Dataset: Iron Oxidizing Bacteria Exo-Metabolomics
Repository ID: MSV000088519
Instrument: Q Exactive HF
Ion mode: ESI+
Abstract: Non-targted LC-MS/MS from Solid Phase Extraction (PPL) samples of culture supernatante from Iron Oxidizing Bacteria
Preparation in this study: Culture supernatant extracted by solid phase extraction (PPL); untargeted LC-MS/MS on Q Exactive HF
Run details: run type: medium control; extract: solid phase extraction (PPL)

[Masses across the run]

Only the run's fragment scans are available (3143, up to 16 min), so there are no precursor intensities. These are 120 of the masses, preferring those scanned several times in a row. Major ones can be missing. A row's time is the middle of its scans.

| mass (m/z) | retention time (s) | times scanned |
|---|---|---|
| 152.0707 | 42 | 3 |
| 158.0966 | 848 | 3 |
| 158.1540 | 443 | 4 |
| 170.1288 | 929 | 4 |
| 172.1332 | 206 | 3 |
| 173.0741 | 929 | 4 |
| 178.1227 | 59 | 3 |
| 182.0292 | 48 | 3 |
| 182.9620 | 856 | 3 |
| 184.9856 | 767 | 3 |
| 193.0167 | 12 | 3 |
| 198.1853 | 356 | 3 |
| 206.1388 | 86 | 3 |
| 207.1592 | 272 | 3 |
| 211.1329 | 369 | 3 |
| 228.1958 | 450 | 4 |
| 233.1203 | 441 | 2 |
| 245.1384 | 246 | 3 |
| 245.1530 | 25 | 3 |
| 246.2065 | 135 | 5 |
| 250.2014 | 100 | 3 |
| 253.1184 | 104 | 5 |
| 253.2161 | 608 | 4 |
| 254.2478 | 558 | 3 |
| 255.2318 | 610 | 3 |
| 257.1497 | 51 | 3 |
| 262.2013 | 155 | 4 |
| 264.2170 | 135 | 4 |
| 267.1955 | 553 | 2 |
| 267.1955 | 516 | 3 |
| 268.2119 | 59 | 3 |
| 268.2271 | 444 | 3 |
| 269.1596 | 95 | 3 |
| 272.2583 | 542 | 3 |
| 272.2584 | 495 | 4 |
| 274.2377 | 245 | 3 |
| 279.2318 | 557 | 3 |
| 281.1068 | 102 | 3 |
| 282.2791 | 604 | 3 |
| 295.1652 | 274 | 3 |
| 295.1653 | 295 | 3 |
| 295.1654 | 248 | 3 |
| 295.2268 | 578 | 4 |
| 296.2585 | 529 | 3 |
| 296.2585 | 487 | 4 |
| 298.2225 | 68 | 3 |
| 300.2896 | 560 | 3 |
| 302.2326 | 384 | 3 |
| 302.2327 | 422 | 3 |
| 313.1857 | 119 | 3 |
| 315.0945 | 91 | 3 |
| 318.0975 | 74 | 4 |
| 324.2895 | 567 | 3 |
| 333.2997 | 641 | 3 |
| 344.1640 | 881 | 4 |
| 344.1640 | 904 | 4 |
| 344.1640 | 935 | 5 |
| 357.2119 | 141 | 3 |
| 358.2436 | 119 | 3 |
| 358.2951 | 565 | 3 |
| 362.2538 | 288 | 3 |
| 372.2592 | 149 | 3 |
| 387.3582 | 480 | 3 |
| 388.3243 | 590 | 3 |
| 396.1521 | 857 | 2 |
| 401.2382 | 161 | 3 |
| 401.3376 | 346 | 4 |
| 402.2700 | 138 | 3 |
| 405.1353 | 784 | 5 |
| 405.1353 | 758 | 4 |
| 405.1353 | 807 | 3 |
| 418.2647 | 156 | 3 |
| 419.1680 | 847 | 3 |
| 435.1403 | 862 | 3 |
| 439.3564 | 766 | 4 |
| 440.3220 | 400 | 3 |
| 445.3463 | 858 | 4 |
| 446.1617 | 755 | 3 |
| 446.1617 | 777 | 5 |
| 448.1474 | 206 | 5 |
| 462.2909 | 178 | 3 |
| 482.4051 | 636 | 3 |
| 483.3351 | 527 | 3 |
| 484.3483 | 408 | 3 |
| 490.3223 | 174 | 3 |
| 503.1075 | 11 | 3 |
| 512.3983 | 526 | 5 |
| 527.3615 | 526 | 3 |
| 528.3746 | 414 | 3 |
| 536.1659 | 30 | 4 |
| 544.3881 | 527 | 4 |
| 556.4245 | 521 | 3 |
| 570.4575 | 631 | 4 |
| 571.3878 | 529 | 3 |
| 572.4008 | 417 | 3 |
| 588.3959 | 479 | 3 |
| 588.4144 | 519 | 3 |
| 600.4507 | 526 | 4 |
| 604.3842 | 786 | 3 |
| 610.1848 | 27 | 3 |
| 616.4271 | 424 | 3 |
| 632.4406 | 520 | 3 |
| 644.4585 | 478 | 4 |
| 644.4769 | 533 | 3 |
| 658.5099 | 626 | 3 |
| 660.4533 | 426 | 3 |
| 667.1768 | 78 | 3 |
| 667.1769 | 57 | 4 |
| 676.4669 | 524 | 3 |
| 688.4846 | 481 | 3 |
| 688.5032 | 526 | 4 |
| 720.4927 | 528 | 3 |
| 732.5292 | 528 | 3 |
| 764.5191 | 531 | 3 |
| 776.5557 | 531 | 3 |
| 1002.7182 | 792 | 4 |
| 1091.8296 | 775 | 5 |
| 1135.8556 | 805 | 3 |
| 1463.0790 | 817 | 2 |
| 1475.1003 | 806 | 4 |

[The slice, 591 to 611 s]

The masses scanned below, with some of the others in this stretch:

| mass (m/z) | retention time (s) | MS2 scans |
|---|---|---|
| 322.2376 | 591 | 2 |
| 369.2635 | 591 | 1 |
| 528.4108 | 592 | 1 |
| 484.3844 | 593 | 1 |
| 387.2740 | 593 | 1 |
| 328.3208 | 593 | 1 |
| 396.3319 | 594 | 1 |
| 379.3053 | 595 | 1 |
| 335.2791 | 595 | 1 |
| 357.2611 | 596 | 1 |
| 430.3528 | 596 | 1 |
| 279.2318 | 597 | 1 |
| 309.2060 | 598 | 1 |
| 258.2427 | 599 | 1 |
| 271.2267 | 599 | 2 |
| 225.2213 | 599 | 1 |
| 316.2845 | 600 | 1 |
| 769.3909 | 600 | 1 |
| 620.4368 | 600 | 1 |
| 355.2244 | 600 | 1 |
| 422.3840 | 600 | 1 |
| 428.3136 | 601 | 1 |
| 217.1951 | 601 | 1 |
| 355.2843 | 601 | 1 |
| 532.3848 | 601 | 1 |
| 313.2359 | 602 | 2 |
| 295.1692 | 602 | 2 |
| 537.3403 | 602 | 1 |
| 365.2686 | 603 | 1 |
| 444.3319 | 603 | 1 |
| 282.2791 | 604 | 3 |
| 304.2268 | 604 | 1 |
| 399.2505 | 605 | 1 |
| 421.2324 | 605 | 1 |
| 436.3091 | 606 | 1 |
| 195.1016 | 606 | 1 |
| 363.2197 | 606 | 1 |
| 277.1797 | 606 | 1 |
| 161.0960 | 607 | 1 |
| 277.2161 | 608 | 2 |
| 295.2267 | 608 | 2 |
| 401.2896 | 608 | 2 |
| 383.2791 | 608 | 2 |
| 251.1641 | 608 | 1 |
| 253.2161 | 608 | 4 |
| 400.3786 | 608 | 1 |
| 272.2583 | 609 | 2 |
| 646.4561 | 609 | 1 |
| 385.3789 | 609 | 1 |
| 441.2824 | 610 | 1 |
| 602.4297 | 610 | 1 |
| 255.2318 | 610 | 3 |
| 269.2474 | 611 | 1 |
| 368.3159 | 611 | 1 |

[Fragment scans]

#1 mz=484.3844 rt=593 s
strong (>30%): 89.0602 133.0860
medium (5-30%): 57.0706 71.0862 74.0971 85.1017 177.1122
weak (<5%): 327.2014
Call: [M+NH4]+ of C24H50O8; a weak lead is CCCCCCCCCCOCCOCCOCCOCCOCCOCCOCCO or something close to it.
Fragment ions:
- 57.0706: C4H9+
- 71.0862: C5H11+
- 85.1017: C6H13+
- 89.0602: C4H9O2+
- 133.0860: C6H13O3+
- 177.1122: C8H17O4+

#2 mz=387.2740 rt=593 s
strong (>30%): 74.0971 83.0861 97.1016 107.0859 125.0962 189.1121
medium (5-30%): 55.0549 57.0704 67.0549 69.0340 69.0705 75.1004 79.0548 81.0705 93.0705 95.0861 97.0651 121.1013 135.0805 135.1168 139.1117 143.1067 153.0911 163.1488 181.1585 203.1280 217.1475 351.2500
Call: Ion C21H39O6+, likely [M+H]+ of C21H38O6; structure open.
Fragment ions:
- 55.0549: C4H7+
- 57.0704: C4H9+
- 67.0549: C5H7+
- 69.0340: C4H5O+
- 69.0705: C5H9+
- 79.0548: C6H7+
- 81.0705: C6H9+
- 83.0861: C6H11+
- 93.0705: C7H9+
- 95.0861: C7H11+
- 97.0651: C6H9O+
- 97.1016: C7H13+
- 107.0859: C8H11+
- 121.1013: C9H13+
- 125.0962: C8H13O+
- 135.0805: C9H11O+
- 135.1168: C10H15+
- 139.1117: C9H15O+
- 143.1067: C8H15O2+
- 153.0911: C9H13O2+
- 163.1488: C12H19+
- 181.1585: C12H21O+
- 189.1121: C9H17O4+
- 203.1280: C10H19O4+

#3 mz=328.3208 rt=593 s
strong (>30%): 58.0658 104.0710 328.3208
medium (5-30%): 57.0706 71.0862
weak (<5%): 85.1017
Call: Likely carboxymethyl-hexadecyl-dimethylazanium, CCCCCCCCCCCCCCCC[N+](C)(C)CC(=O)[O-] or a close isomer (C20H41NO2, [M+H]+).
Fragment ions:
- 57.0706: C4H9+
- 58.0658: C3H8N+
- 71.0862: C5H11+
- 85.1017: C6H13+
- 104.0710: C4H10NO2+
- 328.3208: C20H42NO2+ precursor

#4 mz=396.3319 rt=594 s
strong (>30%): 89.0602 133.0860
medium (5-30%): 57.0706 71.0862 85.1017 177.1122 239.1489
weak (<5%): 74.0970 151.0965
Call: [M+NH4]+ of C20H42O6; a weak lead is 2-[2-[2-[2-(2-decoxyethoxy)ethoxy]ethoxy]ethoxy]ethanol, CCCCCCCCCCOCCOCCOCCOCCOCCO or something close to it.
Fragment ions:
- 57.0706: C4H9+
- 71.0862: C5H11+
- 85.1017: C6H13+
- 89.0602: C4H9O2+
- 133.0860: C6H13O3+
- 151.0965: C6H15O4+
- 177.1122: C8H17O4+
- 239.1489: C10H23O6+

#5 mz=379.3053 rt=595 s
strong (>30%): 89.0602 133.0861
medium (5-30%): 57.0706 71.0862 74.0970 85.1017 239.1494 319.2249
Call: Appears at about the same time as scan 4, and together they fit one molecule, C20H42O6, as [M+NH4]+ there and [M+H]+ here. [M+H]+ of C20H42O6; a weak lead is 2-[2-[2-[2-(2-decoxyethoxy)ethoxy]ethoxy]ethoxy]ethanol, CCCCCCCCCCOCCOCCOCCOCCOCCO or something close to it.
Fragment ions:
- 57.0706: C4H9+
- 71.0862: C5H11+
- 85.1017: C6H13+
- 89.0602: C4H9O2+
- 133.0861: C6H13O3+
- 239.1494: C10H23O6+

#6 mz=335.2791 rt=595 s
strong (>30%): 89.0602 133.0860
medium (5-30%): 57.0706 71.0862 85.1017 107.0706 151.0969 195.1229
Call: [M+H]+ of C18H38O5; a weak lead is 2-[2-[2-(2-decoxyethoxy)ethoxy]ethoxy]ethanol, CCCCCCCCCCOCCOCCOCCOCCO or something close to it.
Fragment ions:
- 57.0706: C4H9+
- 71.0862: C5H11+
- 85.1017: C6H13+
- 107.0706: C4H11O3+
- 151.0969: C6H15O4+
- 195.1229: C8H19O5+

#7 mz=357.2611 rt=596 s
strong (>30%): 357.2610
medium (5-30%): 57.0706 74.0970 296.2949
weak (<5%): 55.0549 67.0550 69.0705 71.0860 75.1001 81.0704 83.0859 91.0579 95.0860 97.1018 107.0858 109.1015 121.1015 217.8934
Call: Elutes with scan 6, and together they fit one molecule, C18H38O5, as [M+H]+ there and [M+Na]+ here. That would make the ion C18H38NaO5+.

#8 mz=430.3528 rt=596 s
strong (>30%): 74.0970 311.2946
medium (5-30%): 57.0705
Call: Best ion formula, uncertain: C24H48NO5+.
Fragment ions:
- 57.0705: C4H9+
- 74.0970: C4H12N+
- 311.2946: C20H39O2+

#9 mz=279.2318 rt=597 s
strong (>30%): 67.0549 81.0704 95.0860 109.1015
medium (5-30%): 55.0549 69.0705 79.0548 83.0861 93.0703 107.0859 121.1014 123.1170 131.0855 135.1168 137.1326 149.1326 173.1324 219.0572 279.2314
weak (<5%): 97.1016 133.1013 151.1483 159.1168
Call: Ion formula C18H31O2+; adduct and structure open.
Fragment ions:
- 55.0549: C4H7+
- 67.0549: C5H7+
- 69.0705: C5H9+
- 79.0548: C6H7+
- 81.0704: C6H9+
- 83.0861: C6H11+
- 93.0703: C7H9+
- 95.0860: C7H11+
- 97.1016: C7H13+
- 107.0859: C8H11+
- 109.1015: C8H13+
- 121.1014: C9H13+
- 123.1170: C9H15+
- 131.0855: C10H11+
- 133.1013: C10H13+
- 135.1168: C10H15+
- 137.1326: C10H17+
- 149.1326: C11H17+
- 151.1483: C11H19+
- 279.2314: C18H31O2+ precursor

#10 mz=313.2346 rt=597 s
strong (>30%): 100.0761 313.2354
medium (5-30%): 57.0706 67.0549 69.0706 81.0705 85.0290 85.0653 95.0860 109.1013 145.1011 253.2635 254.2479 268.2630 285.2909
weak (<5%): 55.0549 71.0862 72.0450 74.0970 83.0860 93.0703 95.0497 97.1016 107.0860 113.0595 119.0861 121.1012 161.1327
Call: Low-mass fragments fit 109.1013 C8H13+, 107.0860 C8H11+, 100.0761 C5H10NO+, 97.1016 C7H13+, 95.0860 C7H11+, 95.0497 C6H7O+, 93.0703 C7H9+, 85.0653 C5H9O+, 85.0290 C4H5O2+, 83.0860 C6H11+, 81.0705 C6H9+, 74.0970 C4H12N+, 72.0450 C3H6NO+, 71.0862 C5H11+, 69.0706 C5H9+, 67.0549 C5H7+.

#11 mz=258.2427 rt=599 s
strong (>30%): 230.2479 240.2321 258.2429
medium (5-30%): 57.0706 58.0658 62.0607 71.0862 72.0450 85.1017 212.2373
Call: Ion C15H32NO2+, likely [M+H]+ of C15H31NO2; structure open.
Fragment ions:
- 57.0706: C4H9+
- 58.0658: C3H8N+
- 62.0607: C2H8NO+
- 71.0862: C5H11+
- 72.0450: C3H6NO+
- 85.1017: C6H13+
- 212.2373: C14H30N+
- 230.2479: C14H32NO+
- 240.2321: C15H30NO+
- 258.2429: C15H32NO2+ precursor
Chance of each structure for C15H31NO2 [M+H]+:
- CCCCCCCCCCCCN(C=O)CCO (in silico) (20%)
- none of these (80%)

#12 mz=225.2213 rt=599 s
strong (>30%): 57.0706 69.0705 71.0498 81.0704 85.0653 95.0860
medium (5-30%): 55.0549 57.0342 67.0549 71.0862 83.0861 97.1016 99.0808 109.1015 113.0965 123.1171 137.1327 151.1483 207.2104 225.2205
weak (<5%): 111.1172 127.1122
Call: Ion formula C15H29O+; adduct and structure open.
Fragment ions:
- 55.0549: C4H7+
- 57.0342: C3H5O+
- 57.0706: C4H9+
- 67.0549: C5H7+
- 69.0705: C5H9+
- 71.0498: C4H7O+
- 71.0862: C5H11+
- 81.0704: C6H9+
- 83.0861: C6H11+
- 85.0653: C5H9O+
- 95.0860: C7H11+
- 97.1016: C7H13+
- 99.0808: C6H11O+
- 109.1015: C8H13+
- 111.1172: C8H15+
- 113.0965: C7H13O+
- 123.1171: C9H15+
- 127.1122: C8H15O+
- 137.1327: C10H17+
- 151.1483: C11H19+
- 225.2205: C15H29O+ precursor

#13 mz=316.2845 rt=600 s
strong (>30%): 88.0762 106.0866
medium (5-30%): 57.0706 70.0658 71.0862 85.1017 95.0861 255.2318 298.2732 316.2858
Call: Likely N,N-bis(2-hydroxyethyl)tetradecanamide, CCCCCCCCCCCCCC(=O)N(CCO)CCO or a close isomer (C18H37NO3, [M+H]+).
Fragment ions:
- 57.0706: C4H9+
- 70.0658: C4H8N+
- 71.0862: C5H11+
- 85.1017: C6H13+
- 88.0762: C4H10NO+
- 95.0861: C7H11+
- 106.0866: C4H12NO2+
- 316.2858: C18H38NO3+ precursor

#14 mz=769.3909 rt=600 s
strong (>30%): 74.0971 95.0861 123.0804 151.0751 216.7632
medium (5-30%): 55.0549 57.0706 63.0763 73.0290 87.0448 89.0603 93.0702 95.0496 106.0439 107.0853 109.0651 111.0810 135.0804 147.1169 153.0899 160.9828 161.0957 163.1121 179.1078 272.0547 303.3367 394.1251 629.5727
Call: Ion C41H57N2O12+, likely [M+H]+ of C41H56N2O12; structure open.
Fragment ions:
- 55.0549: C4H7+
- 57.0706: C4H9+
- 73.0290: C3H5O2+
- 74.0971: C4H12N+
- 87.0448: C4H7O2+
- 93.0702: C7H9+
- 95.0496: C6H7O+
- 95.0861: C7H11+
- 107.0853: C8H11+
- 109.0651: C7H9O+
- 111.0810: C7H11O+
- 123.0804: C8H11O+
- 135.0804: C9H11O+
- 147.1169: C11H15+
- 151.0751: C9H11O2+
- 160.9828: C3HN2O6+
- 161.0957: C11H13O+
- 163.1121: C11H15O+
- 179.1078: C11H15O2+
- 394.1251: C29H16NO+
Chance of each structure for C41H56N2O12 [M+H]+:
- CCN(CC)C(=O)COc1cc2c(O)c3c(O)c(C)c4c(c13)C(=O)C(C)(OC=CC(OC)C(C)C(O)C(C)C(O)C(C)C(O)C(C)C=CC=C(C)C(=O)N2)O4 (29%)
- CCCNCc1c2c(O)c3c(O)c(C)c4c(c3c1O)C(=O)C(C)(OC=CC(OC)C(C)C(OC(C)=O)C(C)C(O)C(C)C(O)C(C)C=CC=C(C)C(=O)N2)O4 (7%)
- none of these (64%)

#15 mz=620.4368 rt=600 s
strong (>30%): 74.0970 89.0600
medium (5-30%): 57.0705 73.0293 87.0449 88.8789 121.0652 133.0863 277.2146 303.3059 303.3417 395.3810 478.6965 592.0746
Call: Best ion formula, uncertain: C32H62NO10+. The call may need more than this one scan.
Fragment ions:
- 57.0705: C4H9+
- 73.0293: C3H5O2+
- 87.0449: C4H7O2+
- 89.0600: C4H9O2+
- 121.0652: C8H9O+
- 133.0863: C6H13O3+
- 303.3059: C22H39+

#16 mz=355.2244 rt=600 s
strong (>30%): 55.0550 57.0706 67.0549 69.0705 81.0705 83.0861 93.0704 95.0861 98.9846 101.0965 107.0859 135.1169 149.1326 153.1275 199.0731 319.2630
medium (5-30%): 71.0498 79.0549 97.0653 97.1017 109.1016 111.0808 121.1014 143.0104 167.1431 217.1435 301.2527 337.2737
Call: Ion C16H36O6P+, likely [M+H]+ of C16H35O6P; structure open.
Fragment ions:
- 55.0550: C4H7+
- 57.0706: C4H9+
- 67.0549: C5H7+
- 69.0705: C5H9+
- 71.0498: C4H7O+
- 79.0549: C6H7+
- 81.0705: C6H9+
- 83.0861: C6H11+
- 93.0704: C7H9+
- 95.0861: C7H11+
- 97.0653: C6H9O+
- 97.1017: C7H13+
- 98.9846: H4O4P+
- 101.0965: C6H13O+
- 107.0859: C8H11+
- 109.1016: C8H13+
- 111.0808: C7H11O+
- 121.1014: C9H13+
- 135.1169: C10H15+
- 143.0104: C2H8O5P+
- 149.1326: C11H17+
- 153.1275: C10H17O+
- 167.1431: C11H19O+
- 199.0731: C6H16O5P+
Chance of each structure for C16H35O6P [M+H]+:
- CCCCOCCOP(=O)(OCCCC)OCCOCCCC (in silico) (21%)
- none of these (79%)

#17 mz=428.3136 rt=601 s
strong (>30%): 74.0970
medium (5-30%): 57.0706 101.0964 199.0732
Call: Formula candidates: C20H47NO6P+, score 0.18. Low-mass fragments fit 101.0964 C6H13O+, 74.0970 C4H12N+.

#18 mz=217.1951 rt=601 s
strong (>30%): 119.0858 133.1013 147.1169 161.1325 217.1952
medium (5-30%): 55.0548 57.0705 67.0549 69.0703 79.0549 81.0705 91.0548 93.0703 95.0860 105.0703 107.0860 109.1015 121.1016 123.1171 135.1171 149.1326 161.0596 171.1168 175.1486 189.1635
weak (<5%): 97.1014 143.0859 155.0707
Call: Ion formula C16H25+; adduct and structure open.
Fragment ions:
- 55.0548: C4H7+
- 57.0705: C4H9+
- 67.0549: C5H7+
- 69.0703: C5H9+
- 79.0549: C6H7+
- 81.0705: C6H9+
- 91.0548: C7H7+
- 93.0703: C7H9+
- 95.0860: C7H11+
- 97.1014: C7H13+
- 105.0703: C8H9+
- 107.0860: C8H11+
- 109.1015: C8H13+
- 119.0858: C9H11+
- 121.1016: C9H13+
- 123.1171: C9H15+
- 133.1013: C10H13+
- 135.1171: C10H15+
- 147.1169: C11H15+
- 149.1326: C11H17+
- 161.1325: C12H17+
- 175.1486: C13H19+
- 189.1635: C14H21+
- 217.1952: C16H25+ precursor

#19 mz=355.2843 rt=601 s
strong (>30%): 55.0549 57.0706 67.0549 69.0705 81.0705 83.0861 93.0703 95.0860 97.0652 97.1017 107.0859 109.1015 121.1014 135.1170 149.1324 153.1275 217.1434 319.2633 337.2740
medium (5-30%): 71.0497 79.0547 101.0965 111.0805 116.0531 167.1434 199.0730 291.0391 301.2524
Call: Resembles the [M+H-H2O]+ spectrum of MG 18:1 (m/z 339.2894); the precursor differs by +O. That gives C21H39O4+. Most simply an extra oxygen (hydroxylated or oxidized form), position undetermined. The formula is firmer than the structure.
Fragment ions:
- 55.0549: C4H7+
- 57.0706: C4H9+
- 67.0549: C5H7+
- 69.0705: C5H9+
- 71.0497: C4H7O+
- 79.0547: C6H7+
- 81.0705: C6H9+
- 83.0861: C6H11+
- 93.0703: C7H9+
- 95.0860: C7H11+
- 97.0652: C6H9O+
- 97.1017: C7H13+
- 101.0965: C6H13O+
- 107.0859: C8H11+
- 109.1015: C8H13+
- 111.0805: C7H11O+
- 121.1014: C9H13+
- 135.1170: C10H15+
- 149.1324: C11H17+
- 153.1275: C10H17O+
- 167.1434: C11H19O+
- 337.2740: C21H37O3+

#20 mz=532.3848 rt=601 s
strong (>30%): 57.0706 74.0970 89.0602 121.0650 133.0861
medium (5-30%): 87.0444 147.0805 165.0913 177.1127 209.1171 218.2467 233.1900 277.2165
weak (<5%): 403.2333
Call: Ion formula C28H54NO8+; adduct and structure open. Class: Benzene and substituted derivatives.
Fragment ions:
- 57.0706: C4H9+
- 87.0444: C4H7O2+
- 121.0650: C8H9O+
- 147.0805: C10H11O+
- 165.0913: C10H13O2+
- 209.1171: C12H17O3+
- 233.1900: C16H25O+
- 277.2165: C18H29O2+
- 403.2333: C20H35O8+

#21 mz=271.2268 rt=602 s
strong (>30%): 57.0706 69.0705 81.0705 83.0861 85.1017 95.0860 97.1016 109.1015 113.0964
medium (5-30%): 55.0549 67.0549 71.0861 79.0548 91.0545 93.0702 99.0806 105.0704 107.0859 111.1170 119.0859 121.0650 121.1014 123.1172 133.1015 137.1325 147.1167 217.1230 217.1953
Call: Level 3: related to FA 18:2;O, with -C2H2 (-26.0157 Da). Formula C16H30O3, [M+H]+. Treat the relationship as a lead only.
Fragment ions:
- 55.0549: C4H7+
- 57.0706: C4H9+
- 67.0549: C5H7+
- 69.0705: C5H9+
- 71.0861: C5H11+
- 79.0548: C6H7+
- 81.0705: C6H9+
- 83.0861: C6H11+
- 85.1017: C6H13+
- 91.0545: C7H7+
- 93.0702: C7H9+
- 95.0860: C7H11+
- 97.1016: C7H13+
- 99.0806: C6H11O+
- 105.0704: C8H9+
- 107.0859: C8H11+
- 109.1015: C8H13+
- 111.1170: C8H15+
- 113.0964: C7H13O+
- 119.0859: C9H11+
- 121.1014: C9H13+
- 123.1172: C9H15+
- 133.1015: C10H13+
- 137.1325: C10H17+
- 147.1167: C11H15+
- 217.1953: C16H25+

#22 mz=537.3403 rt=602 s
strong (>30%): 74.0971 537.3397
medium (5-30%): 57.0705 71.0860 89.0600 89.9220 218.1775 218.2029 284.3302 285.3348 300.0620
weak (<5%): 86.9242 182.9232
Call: Ion formula C28H50NaO8+; adduct and structure open. This ion alone may not settle the call.

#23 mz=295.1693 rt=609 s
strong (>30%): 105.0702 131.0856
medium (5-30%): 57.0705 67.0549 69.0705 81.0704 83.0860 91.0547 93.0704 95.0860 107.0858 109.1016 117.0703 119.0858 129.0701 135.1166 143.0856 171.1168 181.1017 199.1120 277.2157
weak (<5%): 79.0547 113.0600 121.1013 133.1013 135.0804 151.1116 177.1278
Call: Ion formula C20H23O2+; adduct and structure open.
Fragment ions:
- 57.0705: C4H9+
- 67.0549: C5H7+
- 69.0705: C5H9+
- 79.0547: C6H7+
- 81.0704: C6H9+
- 83.0860: C6H11+
- 91.0547: C7H7+
- 93.0704: C7H9+
- 95.0860: C7H11+
- 105.0702: C8H9+
- 107.0858: C8H11+
- 109.1016: C8H13+
- 113.0600: C6H9O2+
- 117.0703: C9H9+
- 119.0858: C9H11+
- 121.1013: C9H13+
- 129.0701: C10H9+
- 131.0856: C10H11+
- 133.1013: C10H13+
- 135.0804: C9H11O+
- 135.1166: C10H15+
- 143.0856: C11H11+
- 151.1116: C10H15O+
- 171.1168: C13H15+
- 177.1278: C12H17O+
- 181.1017: C14H13+
- 199.1120: C14H15O+

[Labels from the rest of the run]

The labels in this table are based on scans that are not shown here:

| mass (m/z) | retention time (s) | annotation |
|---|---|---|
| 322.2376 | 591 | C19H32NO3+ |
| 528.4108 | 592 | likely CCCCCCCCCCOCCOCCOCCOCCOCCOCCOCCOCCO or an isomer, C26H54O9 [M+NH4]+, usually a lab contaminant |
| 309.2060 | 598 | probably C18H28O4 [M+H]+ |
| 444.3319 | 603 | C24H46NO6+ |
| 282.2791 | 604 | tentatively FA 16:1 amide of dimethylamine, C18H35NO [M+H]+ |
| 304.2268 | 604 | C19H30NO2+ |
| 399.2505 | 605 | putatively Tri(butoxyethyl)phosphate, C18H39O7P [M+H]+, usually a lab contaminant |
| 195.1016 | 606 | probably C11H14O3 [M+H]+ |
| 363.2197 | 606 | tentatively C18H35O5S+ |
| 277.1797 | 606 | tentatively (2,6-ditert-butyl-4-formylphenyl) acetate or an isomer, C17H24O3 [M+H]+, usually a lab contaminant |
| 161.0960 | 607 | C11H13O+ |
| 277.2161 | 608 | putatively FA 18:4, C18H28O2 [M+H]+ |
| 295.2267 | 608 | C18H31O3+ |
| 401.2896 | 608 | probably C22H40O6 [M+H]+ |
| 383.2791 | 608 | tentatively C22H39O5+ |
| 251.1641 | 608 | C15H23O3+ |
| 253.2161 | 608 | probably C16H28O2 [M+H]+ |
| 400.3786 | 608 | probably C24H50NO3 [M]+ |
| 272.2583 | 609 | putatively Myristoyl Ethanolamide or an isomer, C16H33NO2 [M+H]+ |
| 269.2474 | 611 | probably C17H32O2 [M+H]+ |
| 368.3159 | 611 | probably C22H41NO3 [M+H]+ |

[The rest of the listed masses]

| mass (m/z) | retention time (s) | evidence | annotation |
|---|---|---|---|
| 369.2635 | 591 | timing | probably [M+H-H2O]+ of the molecule that gives 387.2740 (C21H38O6) |
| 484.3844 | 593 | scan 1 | tentatively CCCCCCCCCCOCCOCCOCCOCCOCCOCCOCCO or an isomer, C24H50O8 [M+NH4]+, usually a lab contaminant |
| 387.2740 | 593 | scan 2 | probably C21H38O6 [M+H]+ |
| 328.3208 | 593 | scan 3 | likely carboxymethyl-hexadecyl-dimethylazanium or an isomer, C20H41NO2 [M+H]+, usually a lab contaminant |
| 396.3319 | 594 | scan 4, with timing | probably [M+NH4]+ of the molecule that gives 379.3053 (C20H42O6), usually a lab contaminant |
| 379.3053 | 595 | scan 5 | tentatively 2-[2-[2-[2-(2-decoxyethoxy)ethoxy]ethoxy]ethoxy]ethanol or an isomer, C20H42O6 [M+H]+, usually a lab contaminant |
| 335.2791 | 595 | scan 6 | tentatively 2-[2-[2-(2-decoxyethoxy)ethoxy]ethoxy]ethanol or an isomer, C18H38O5 [M+H]+, usually a lab contaminant |
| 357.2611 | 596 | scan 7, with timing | probably [M+Na]+ of the molecule that gives 335.2791 (C18H38O5), usually a lab contaminant |
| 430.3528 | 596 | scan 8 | tentatively C24H48NO5+ |
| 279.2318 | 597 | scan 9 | C18H31O2+ |
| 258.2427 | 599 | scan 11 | probably C15H31NO2 [M+H]+ |
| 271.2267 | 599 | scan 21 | probably C16H30O3 [M+H]+ |
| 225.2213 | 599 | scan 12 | C15H29O+ |
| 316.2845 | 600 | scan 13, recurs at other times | likely N,N-bis(2-hydroxyethyl)tetradecanamide or an isomer, C18H37NO3 [M+H]+, usually a lab contaminant (perhaps background, or a peak's tail) |
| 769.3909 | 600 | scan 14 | probably C41H56N2O12 [M+H]+ |
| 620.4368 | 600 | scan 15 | tentatively C32H62NO10+ |
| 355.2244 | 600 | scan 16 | probably C16H35O6P [M+H]+ |
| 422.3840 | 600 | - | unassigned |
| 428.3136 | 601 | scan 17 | unassigned |
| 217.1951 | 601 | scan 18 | C16H25+ |
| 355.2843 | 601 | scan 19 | C21H39O4+ |
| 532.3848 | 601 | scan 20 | C28H54NO8+ |
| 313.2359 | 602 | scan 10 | unassigned |
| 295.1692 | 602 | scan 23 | C20H23O2+ |
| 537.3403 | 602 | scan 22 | probably C28H50NaO8+ |
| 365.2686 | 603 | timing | probably [M+H-2H2O]+ of the molecule that gives 401.2896 (C22H40O6) |
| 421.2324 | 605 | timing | probably [M+Na]+ of the molecule that gives 399.2505 (putatively Tri(butoxyethyl)phosphate), usually a lab contaminant |
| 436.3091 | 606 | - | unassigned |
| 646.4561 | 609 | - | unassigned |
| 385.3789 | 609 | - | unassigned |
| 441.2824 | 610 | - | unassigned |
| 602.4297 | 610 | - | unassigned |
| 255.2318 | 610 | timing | probably [M+H-NH3]+ of the molecule that gives 272.2583 (putatively Myristoyl Ethanolamide or an isomer) |

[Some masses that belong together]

- At 593 s, 2 masses probably come from one molecule, C21H38O6: 387.2740 [M+H]+ and 369.2635 [M+H-H2O]+.
- At 595 s, 2 masses probably come from one molecule, tentatively 2-[2-[2-[2-(2-decoxyethoxy)ethoxy]ethoxy]ethoxy]ethanol or an isomer (C20H42O6), usually a lab contaminant: 379.3053 [M+H]+ and 396.3319 [M+NH4]+.
- At 595 s, 2 masses probably come from one molecule, tentatively 2-[2-[2-(2-decoxyethoxy)ethoxy]ethoxy]ethanol or an isomer (C18H38O5), usually a lab contaminant: 335.2791 [M+H]+ and 357.2611 [M+Na]+.
- At 605 s, 2 masses probably come from one molecule, putatively Tri(butoxyethyl)phosphate (C18H39O7P), usually a lab contaminant: 399.2505 [M+H]+ and 421.2324 [M+Na]+.
- At 608 s, 2 masses probably come from one molecule, C22H40O6: 401.2896 [M+H]+ and 365.2686 [M+H-2H2O]+.
- At 609 s, 2 masses probably come from one molecule, putatively Myristoyl Ethanolamide or an isomer (C16H33NO2): 272.2583 [M+H]+ and 255.2318 [M+H-NH3]+.